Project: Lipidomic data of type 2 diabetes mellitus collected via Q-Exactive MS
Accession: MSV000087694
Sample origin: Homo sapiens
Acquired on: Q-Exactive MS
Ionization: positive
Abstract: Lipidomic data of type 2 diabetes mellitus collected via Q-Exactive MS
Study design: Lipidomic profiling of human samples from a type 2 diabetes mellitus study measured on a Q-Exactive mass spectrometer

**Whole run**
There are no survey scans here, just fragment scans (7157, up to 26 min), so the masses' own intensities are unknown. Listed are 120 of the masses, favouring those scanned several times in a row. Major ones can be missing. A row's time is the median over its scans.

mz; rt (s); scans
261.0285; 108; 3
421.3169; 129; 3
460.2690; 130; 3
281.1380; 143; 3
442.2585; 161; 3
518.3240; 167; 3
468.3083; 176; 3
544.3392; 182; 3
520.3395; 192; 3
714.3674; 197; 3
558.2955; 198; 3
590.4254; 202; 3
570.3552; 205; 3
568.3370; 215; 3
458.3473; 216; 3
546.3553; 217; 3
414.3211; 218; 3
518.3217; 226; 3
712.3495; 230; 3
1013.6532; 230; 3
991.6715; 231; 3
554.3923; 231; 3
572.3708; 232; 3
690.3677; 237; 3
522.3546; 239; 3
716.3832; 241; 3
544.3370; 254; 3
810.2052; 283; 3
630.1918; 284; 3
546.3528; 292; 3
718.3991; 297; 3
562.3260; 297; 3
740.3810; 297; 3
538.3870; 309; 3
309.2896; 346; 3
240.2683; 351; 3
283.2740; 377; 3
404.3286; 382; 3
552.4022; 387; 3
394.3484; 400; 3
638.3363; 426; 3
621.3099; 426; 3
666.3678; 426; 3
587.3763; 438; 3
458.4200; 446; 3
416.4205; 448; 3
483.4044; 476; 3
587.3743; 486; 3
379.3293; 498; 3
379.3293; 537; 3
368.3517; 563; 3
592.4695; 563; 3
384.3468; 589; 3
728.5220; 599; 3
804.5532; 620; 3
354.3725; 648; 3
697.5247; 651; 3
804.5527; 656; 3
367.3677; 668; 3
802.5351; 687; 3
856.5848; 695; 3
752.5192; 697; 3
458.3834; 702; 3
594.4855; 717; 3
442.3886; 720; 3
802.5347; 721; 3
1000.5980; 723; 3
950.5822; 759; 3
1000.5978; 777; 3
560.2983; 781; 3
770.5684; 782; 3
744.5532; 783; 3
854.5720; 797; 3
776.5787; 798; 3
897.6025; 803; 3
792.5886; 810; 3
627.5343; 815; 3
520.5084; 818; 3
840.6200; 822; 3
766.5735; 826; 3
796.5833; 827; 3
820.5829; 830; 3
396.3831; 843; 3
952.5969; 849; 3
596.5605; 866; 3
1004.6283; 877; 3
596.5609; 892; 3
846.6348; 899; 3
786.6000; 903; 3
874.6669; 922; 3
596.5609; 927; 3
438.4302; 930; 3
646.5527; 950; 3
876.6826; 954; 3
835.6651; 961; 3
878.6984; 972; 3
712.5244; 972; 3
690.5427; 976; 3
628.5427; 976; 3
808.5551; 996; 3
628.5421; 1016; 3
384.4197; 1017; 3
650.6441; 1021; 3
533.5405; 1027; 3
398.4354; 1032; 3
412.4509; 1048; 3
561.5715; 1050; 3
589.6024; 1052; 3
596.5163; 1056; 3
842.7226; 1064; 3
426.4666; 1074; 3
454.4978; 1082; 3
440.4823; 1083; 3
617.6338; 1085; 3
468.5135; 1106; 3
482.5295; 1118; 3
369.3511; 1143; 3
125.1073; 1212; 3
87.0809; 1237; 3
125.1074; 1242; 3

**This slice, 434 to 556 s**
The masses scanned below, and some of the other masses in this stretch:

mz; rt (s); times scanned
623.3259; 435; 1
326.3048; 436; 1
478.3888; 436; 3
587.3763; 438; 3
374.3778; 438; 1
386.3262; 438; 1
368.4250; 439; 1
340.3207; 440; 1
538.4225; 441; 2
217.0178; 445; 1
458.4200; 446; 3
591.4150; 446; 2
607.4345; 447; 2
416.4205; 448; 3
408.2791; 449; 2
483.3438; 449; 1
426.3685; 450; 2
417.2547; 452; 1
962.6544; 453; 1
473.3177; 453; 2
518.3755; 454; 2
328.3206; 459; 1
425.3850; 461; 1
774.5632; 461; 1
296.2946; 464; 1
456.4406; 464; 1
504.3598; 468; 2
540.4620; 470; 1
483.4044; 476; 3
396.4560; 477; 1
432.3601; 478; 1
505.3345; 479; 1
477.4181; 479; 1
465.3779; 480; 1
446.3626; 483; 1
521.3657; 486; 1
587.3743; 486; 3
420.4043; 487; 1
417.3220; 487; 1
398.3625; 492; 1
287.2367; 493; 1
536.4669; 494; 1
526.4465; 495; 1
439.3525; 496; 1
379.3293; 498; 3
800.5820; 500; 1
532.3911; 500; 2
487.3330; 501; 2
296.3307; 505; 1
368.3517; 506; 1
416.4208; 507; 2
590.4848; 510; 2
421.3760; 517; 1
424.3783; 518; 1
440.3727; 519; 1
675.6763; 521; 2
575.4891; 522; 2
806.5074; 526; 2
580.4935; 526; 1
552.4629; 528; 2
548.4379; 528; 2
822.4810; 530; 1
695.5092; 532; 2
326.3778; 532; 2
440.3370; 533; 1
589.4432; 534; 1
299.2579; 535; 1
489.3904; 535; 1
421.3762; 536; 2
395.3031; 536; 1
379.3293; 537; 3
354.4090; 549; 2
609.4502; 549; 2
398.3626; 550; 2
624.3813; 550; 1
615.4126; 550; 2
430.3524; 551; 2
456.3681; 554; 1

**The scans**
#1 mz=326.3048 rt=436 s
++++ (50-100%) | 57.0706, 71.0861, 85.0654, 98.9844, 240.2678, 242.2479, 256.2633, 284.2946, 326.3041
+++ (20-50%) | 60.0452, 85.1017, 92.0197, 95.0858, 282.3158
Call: Composition C20H40NO2+; not identified further. (p = 0.99).
Peak assignments:
326.3041 precursor
284.2946 C18H38NO+
282.3158 C19H40N+
256.2633 C16H34NO+
242.2479 C15H32NO+
95.0858 C7H11+
85.1017 C6H13+
85.0654 C5H9O+
71.0861 C5H11+
60.0452 C2H6NO+
57.0706 C4H9+

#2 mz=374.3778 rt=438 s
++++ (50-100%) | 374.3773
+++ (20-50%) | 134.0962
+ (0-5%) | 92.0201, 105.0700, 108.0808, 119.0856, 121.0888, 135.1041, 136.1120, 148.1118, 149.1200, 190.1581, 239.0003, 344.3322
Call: Composition C26H48N+; not identified further. (p = 1.00).
Peak assignments:
374.3773 precursor
344.3322 C24H42N+
148.1118 C10H14N+
136.1120 C9H14N+
134.0962 C9H12N+
121.0888 C8H11N+•
119.0856 C9H11+
108.0808 C7H10N+
105.0700 C8H9+

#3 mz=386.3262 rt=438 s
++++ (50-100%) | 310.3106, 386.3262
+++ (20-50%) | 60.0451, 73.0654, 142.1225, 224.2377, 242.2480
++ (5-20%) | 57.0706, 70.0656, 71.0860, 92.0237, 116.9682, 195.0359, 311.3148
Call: Best ion formula, uncertain: C22H44NO4+. (p = 0.73).
Peak assignments:
386.3262 precursor
310.3106 C20H40NO+
242.2480 C15H32NO+
224.2377 C15H30N+
142.1225 C8H16NO+
73.0654 C4H9O+
71.0860 C5H11+
70.0656 C4H8N+
60.0451 C2H6NO+
57.0706 C4H9+

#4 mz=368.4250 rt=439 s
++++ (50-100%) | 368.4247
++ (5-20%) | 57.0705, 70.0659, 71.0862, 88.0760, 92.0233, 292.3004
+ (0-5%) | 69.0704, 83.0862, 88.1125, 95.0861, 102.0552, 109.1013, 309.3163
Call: Composition C25H54N+; not identified further. A better scan would help confirm this.

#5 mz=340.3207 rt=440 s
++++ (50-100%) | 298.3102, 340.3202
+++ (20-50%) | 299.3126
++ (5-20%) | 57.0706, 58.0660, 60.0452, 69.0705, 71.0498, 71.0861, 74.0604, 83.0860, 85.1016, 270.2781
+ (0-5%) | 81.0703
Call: Composition C21H42NO2+; not identified further. (p = 0.99).
Peak assignments:
340.3202 precursor
298.3102 C19H40NO+
85.1016 C6H13+
83.0860 C6H11+
81.0703 C6H9+
74.0604 C3H8NO+
71.0861 C5H11+
71.0498 C4H7O+
69.0705 C5H9+
60.0452 C2H6NO+
58.0660 C3H8N+
57.0706 C4H9+

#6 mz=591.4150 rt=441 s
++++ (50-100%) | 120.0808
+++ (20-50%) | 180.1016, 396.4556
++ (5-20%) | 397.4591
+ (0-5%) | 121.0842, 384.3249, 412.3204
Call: C37H55N2O4+; most likely C37H54N2O4 as [M+H]+. No structure assigned. (p = 0.93). Class: Carboxylic acids and derivatives.
Candidates for C37H54N2O4 [M+H]+, with the chance of each:
CCCCCCCCC=CCCCCCCCC(=O)NC(Cc1ccccc1)C(=O)NC(Cc1ccccc1)C(=O)OC (in silico) (0.17)
other (0.83)
Peak assignments:
180.1016 C10H14NO2+
120.0808 C8H10N+

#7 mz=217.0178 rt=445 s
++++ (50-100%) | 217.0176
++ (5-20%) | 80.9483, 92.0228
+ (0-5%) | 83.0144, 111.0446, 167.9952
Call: Likely inorganic or metal-containing ion. A better scan would help confirm this. (p = 0.78)

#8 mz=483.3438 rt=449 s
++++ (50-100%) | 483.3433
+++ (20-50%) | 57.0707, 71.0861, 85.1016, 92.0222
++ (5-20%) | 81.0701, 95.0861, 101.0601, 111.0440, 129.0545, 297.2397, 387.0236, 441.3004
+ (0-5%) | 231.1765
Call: Composition C29H48NaO4+; not identified further. Another ion of the same compound would help confirm this. (p = 0.96).
Peak assignments:
483.3433 precursor
129.0545 C6H9O3+
111.0440 C6H7O2+
101.0601 C5H9O2+
95.0861 C7H11+
85.1016 C6H13+
81.0701 C6H9+
71.0861 C5H11+
57.0707 C4H9+

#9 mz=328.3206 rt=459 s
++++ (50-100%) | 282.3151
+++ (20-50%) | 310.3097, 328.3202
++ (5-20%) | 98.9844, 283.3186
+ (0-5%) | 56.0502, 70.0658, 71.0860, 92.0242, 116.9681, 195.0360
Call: Composition C20H42NO2+; not identified further.

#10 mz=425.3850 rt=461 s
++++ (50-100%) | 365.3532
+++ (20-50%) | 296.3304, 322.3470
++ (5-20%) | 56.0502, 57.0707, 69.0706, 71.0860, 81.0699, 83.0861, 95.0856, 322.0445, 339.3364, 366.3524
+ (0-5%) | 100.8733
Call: Small ions: 95.0856 C7H11+, 83.0861 C6H11+, 81.0699 C6H9+, 71.0860 C5H11+, 69.0706 C5H9+. Formula: undetermined. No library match.

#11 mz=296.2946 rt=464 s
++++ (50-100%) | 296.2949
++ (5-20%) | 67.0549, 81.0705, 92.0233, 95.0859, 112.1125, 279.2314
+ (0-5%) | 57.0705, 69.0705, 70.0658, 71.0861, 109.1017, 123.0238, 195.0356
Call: Composition C19H38NO+; not identified further. (p = 0.99).
Peak assignments:
296.2949 precursor
112.1125 C7H14N+
109.1017 C8H13+
95.0859 C7H11+
81.0705 C6H9+
71.0861 C5H11+
70.0658 C4H8N+
69.0705 C5H9+
67.0549 C5H7+
57.0705 C4H9+

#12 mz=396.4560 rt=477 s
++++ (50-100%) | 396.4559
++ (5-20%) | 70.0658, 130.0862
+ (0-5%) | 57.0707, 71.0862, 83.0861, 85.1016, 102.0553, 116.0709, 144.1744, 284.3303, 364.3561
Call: C27H58N+; most likely C27H57N as [M+H]+. No structure assigned.

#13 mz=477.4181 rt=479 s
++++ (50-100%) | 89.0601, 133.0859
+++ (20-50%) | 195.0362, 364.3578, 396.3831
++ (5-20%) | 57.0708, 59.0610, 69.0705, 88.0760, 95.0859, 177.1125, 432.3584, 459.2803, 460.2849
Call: Small ions: 133.0859 C6H13O3+, 95.0859 C7H11+, 89.0601 C4H9O2+, 88.0760 C4H10NO+, 69.0705 C5H9+, 59.0610 C2H7N2+. Formula: undetermined. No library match.

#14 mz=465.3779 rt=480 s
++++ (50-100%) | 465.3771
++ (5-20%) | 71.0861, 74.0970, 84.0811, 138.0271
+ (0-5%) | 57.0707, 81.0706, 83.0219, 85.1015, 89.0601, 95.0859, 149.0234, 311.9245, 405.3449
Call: Small ions: 95.0859 C7H11+, 89.0601 C4H9O2+, 85.1015 C6H13+, 84.0811 C5H10N+, 74.0970 C4H12N+, 71.0861 C5H11+. Formula: undetermined. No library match.

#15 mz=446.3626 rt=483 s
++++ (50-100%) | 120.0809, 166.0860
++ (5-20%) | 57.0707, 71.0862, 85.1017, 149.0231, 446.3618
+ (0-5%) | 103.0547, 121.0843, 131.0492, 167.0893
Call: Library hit: CCCCCCCCCCCCCCCCCCC(=O)NC(Cc1ccccc1)C(=O)O; C28H47NO3; [M+H]+. Chain isomers are possible.
Peak assignments:
446.3618 precursor
166.0860 C9H12NO2+
131.0492 C9H7O+
120.0809 C8H10N+
103.0547 C8H7+

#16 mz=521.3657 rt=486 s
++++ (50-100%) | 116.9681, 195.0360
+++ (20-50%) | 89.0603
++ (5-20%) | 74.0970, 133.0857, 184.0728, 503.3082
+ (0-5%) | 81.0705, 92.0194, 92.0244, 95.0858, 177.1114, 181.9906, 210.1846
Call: Small ions: 89.0603 C4H9O2+, 74.0970 C4H12N+. Formula: undetermined. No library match.

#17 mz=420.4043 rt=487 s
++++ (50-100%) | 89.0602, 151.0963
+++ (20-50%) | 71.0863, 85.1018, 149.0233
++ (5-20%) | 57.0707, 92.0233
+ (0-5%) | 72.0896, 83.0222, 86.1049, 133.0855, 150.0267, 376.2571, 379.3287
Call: C24H54NO4+; most likely C24H50O4 as [M+NH4]+. No structure assigned. (p = 0.96).
Candidates for C24H50O4 [M+NH4]+, with the chance of each:
2-[2-(2-octadecoxyethoxy)ethoxy]ethanol, CCCCCCCCCCCCCCCCCCOCCOCCOCCO (0.23)
CC(C)CCCCCCCCCCCCCCCOCCOCCOCCO (in silico) (0.04)
other (0.73)
Peak assignments:
151.0963 C6H15O4+
85.1018 C6H13+
71.0863 C5H11+
57.0707 C4H9+

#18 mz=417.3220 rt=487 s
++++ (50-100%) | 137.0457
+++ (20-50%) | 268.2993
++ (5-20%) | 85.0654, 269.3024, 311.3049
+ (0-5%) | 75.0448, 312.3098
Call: Small ions: 137.0457 C5H5N4O+, 85.0654 C5H9O+. Formula: undetermined. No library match.

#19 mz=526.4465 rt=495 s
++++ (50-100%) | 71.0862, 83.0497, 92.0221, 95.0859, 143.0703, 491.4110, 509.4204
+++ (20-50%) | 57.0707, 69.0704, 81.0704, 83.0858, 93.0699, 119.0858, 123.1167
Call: Best ion formula, uncertain: C31H60NO5+. (p = 0.74).
Peak assignments:
509.4204 C31H57O5+
491.4110 C31H55O4+
143.0703 C7H11O3+
123.1167 C9H15+
119.0858 C9H11+
95.0859 C7H11+
93.0699 C7H9+
83.0858 C6H11+
83.0497 C5H7O+
81.0704 C6H9+
71.0862 C5H11+
69.0704 C5H9+
57.0707 C4H9+

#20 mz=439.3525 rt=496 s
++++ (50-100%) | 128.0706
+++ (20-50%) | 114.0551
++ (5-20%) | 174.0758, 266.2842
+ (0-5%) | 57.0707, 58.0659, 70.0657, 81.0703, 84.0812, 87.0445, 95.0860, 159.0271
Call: Best ion formula, uncertain: C25H47N2O4+. (p = 0.53).
Peak assignments:
266.2842 C18H36N+
174.0758 C7H12NO4+
128.0706 C6H10NO2+
114.0551 C5H8NO2+

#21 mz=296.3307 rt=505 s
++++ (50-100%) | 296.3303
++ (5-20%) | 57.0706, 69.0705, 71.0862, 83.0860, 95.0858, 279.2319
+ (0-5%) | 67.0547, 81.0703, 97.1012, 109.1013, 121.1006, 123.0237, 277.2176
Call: Best ion formula, uncertain: C20H42N+. (p = 0.82).
Peak assignments:
296.3303 precursor
109.1013 C8H13+
97.1012 C7H13+
95.0858 C7H11+
83.0860 C6H11+
81.0703 C6H9+
71.0862 C5H11+
69.0705 C5H9+
67.0547 C5H7+
57.0706 C4H9+

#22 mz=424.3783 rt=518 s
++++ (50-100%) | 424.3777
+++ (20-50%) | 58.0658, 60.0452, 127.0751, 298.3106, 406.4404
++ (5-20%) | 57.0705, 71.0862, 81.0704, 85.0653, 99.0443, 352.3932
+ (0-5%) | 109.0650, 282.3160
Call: Small ions: 109.0650 C7H9O+, 99.0443 C5H7O2+, 85.0653 C5H9O+, 81.0704 C6H9+, 71.0862 C5H11+, 57.0705 C4H9+. Formula: undetermined. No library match.

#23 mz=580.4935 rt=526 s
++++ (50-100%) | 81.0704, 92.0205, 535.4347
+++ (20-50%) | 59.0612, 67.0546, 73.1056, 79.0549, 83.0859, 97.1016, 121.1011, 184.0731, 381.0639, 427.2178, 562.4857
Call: Mass differences fit H2O to 562.4857. Small ions: 121.1011 C9H13+, 97.1016 C7H13+, 83.0859 C6H11+, 81.0704 C6H9+, 79.0549 C6H7+, 67.0546 C5H7+. Formula: undetermined. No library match.

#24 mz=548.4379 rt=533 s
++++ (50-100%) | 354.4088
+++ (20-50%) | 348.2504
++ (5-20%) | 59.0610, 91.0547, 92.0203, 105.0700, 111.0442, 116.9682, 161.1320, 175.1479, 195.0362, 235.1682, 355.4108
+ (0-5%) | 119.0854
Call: Small ions: 111.0442 C6H7O2+, 105.0700 C8H9+, 91.0547 C7H7+, 59.0610 C2H7N2+. Formula: undetermined. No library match.

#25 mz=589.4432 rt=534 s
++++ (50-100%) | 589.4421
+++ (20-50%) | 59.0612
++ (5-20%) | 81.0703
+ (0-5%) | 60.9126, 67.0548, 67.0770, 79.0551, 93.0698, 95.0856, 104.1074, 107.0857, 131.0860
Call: Small ions: 131.0860 C10H11+, 104.1074 C5H14NO+, 95.0856 C7H11+, 81.0703 C6H9+, 67.0548 C5H7+. Formula: undetermined. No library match.

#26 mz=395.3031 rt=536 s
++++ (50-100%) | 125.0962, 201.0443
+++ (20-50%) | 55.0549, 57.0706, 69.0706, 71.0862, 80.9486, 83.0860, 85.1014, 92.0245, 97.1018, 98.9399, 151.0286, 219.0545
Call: Small ions: 125.0962 C8H13O+, 97.1018 C7H13+, 92.0245 C4H2N3+, 85.1014 C6H13+, 83.0860 C6H11+, 71.0862 C5H11+, 69.0706 C5H9+, 55.0549 C4H7+. Formula: undetermined. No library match.

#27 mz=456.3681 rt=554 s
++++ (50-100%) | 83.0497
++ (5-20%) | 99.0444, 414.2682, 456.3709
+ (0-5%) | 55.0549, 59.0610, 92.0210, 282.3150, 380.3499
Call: Ranked ion formulas (unconfirmed): C26H50NO5+, score 0.83. The first would be C26H49NO5 as [M+H]+. Under C26H50NO5+: peaks explained: 99.0444 C5H7O2+, 83.0497 C5H7O+. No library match.

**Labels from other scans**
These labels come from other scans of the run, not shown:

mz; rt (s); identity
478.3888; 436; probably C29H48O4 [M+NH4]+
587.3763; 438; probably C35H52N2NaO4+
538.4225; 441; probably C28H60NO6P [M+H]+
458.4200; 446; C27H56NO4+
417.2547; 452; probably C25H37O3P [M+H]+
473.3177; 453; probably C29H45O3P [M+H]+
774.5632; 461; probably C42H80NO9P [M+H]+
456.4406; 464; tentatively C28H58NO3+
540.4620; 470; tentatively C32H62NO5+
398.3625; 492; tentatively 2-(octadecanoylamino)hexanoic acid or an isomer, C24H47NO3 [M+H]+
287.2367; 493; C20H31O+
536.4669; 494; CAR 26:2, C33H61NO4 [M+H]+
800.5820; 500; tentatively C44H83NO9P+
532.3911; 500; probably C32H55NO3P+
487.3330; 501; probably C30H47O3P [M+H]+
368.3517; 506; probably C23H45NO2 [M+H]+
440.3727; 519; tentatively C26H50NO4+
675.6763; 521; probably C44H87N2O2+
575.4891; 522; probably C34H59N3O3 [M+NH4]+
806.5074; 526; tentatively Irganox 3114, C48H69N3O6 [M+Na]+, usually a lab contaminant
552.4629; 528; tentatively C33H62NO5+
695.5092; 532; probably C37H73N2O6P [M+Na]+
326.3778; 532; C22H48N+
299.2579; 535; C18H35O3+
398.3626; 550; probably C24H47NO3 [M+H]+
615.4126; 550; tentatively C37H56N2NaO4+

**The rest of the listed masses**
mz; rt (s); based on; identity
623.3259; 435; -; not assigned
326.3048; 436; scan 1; C20H40NO2+
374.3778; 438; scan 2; C26H48N+
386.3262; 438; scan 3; tentatively C22H44NO4+
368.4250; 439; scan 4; probably C25H54N+
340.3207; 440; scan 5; C21H42NO2+
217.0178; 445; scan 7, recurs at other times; probably an inorganic or metal-containing ion (perhaps background, or a peak's tail)
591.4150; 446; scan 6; probably C37H54N2O4 [M+H]+
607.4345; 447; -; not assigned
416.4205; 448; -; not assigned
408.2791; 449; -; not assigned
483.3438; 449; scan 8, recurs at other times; probably C29H48NaO4+ (perhaps background, or a peak's tail)
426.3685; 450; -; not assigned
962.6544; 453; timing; probably [2M+NH4]+ of the molecule that gives 473.3177 (C29H45O3P)
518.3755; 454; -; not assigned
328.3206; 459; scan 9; probably C20H42NO2+
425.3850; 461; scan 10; not assigned
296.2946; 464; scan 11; C19H38NO+
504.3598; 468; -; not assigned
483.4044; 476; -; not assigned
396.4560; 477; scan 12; probably C27H57N [M+H]+
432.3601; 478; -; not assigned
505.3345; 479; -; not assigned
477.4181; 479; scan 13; not assigned
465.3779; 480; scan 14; not assigned
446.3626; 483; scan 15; putatively CCCCCCCCCCCCCCCCCCC(=O)NC(Cc1ccccc1)C(=O)O or an isomer, C28H47NO3 [M+H]+
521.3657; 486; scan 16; not assigned
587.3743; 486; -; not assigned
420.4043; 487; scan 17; probably C24H50O4 [M+NH4]+
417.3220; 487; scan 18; not assigned
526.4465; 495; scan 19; tentatively C31H60NO5+
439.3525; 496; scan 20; tentatively C25H47N2O4+
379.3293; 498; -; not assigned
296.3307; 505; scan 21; tentatively C20H42N+
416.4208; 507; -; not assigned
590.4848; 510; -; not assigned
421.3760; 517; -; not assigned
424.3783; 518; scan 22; not assigned
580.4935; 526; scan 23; not assigned
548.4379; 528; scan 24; not assigned
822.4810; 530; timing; probably [M+K]+ of the molecule that gives 806.5074 (tentatively Irganox 3114), usually a lab contaminant
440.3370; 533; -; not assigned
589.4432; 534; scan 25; not assigned
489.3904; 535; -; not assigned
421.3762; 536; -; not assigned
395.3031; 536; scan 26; not assigned
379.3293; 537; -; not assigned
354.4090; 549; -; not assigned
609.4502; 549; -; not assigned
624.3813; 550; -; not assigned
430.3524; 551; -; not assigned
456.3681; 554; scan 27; not assigned

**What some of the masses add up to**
- At 453 s, 2 masses probably come from one molecule, C29H45O3P: 473.3177 [M+H]+ and 962.6544 [2M+NH4]+.
- At 526 s, 2 masses probably come from one molecule, tentatively Irganox 3114 (C48H69N3O6), usually a lab contaminant: 806.5074 [M+Na]+ and 822.4810 [M+K]+.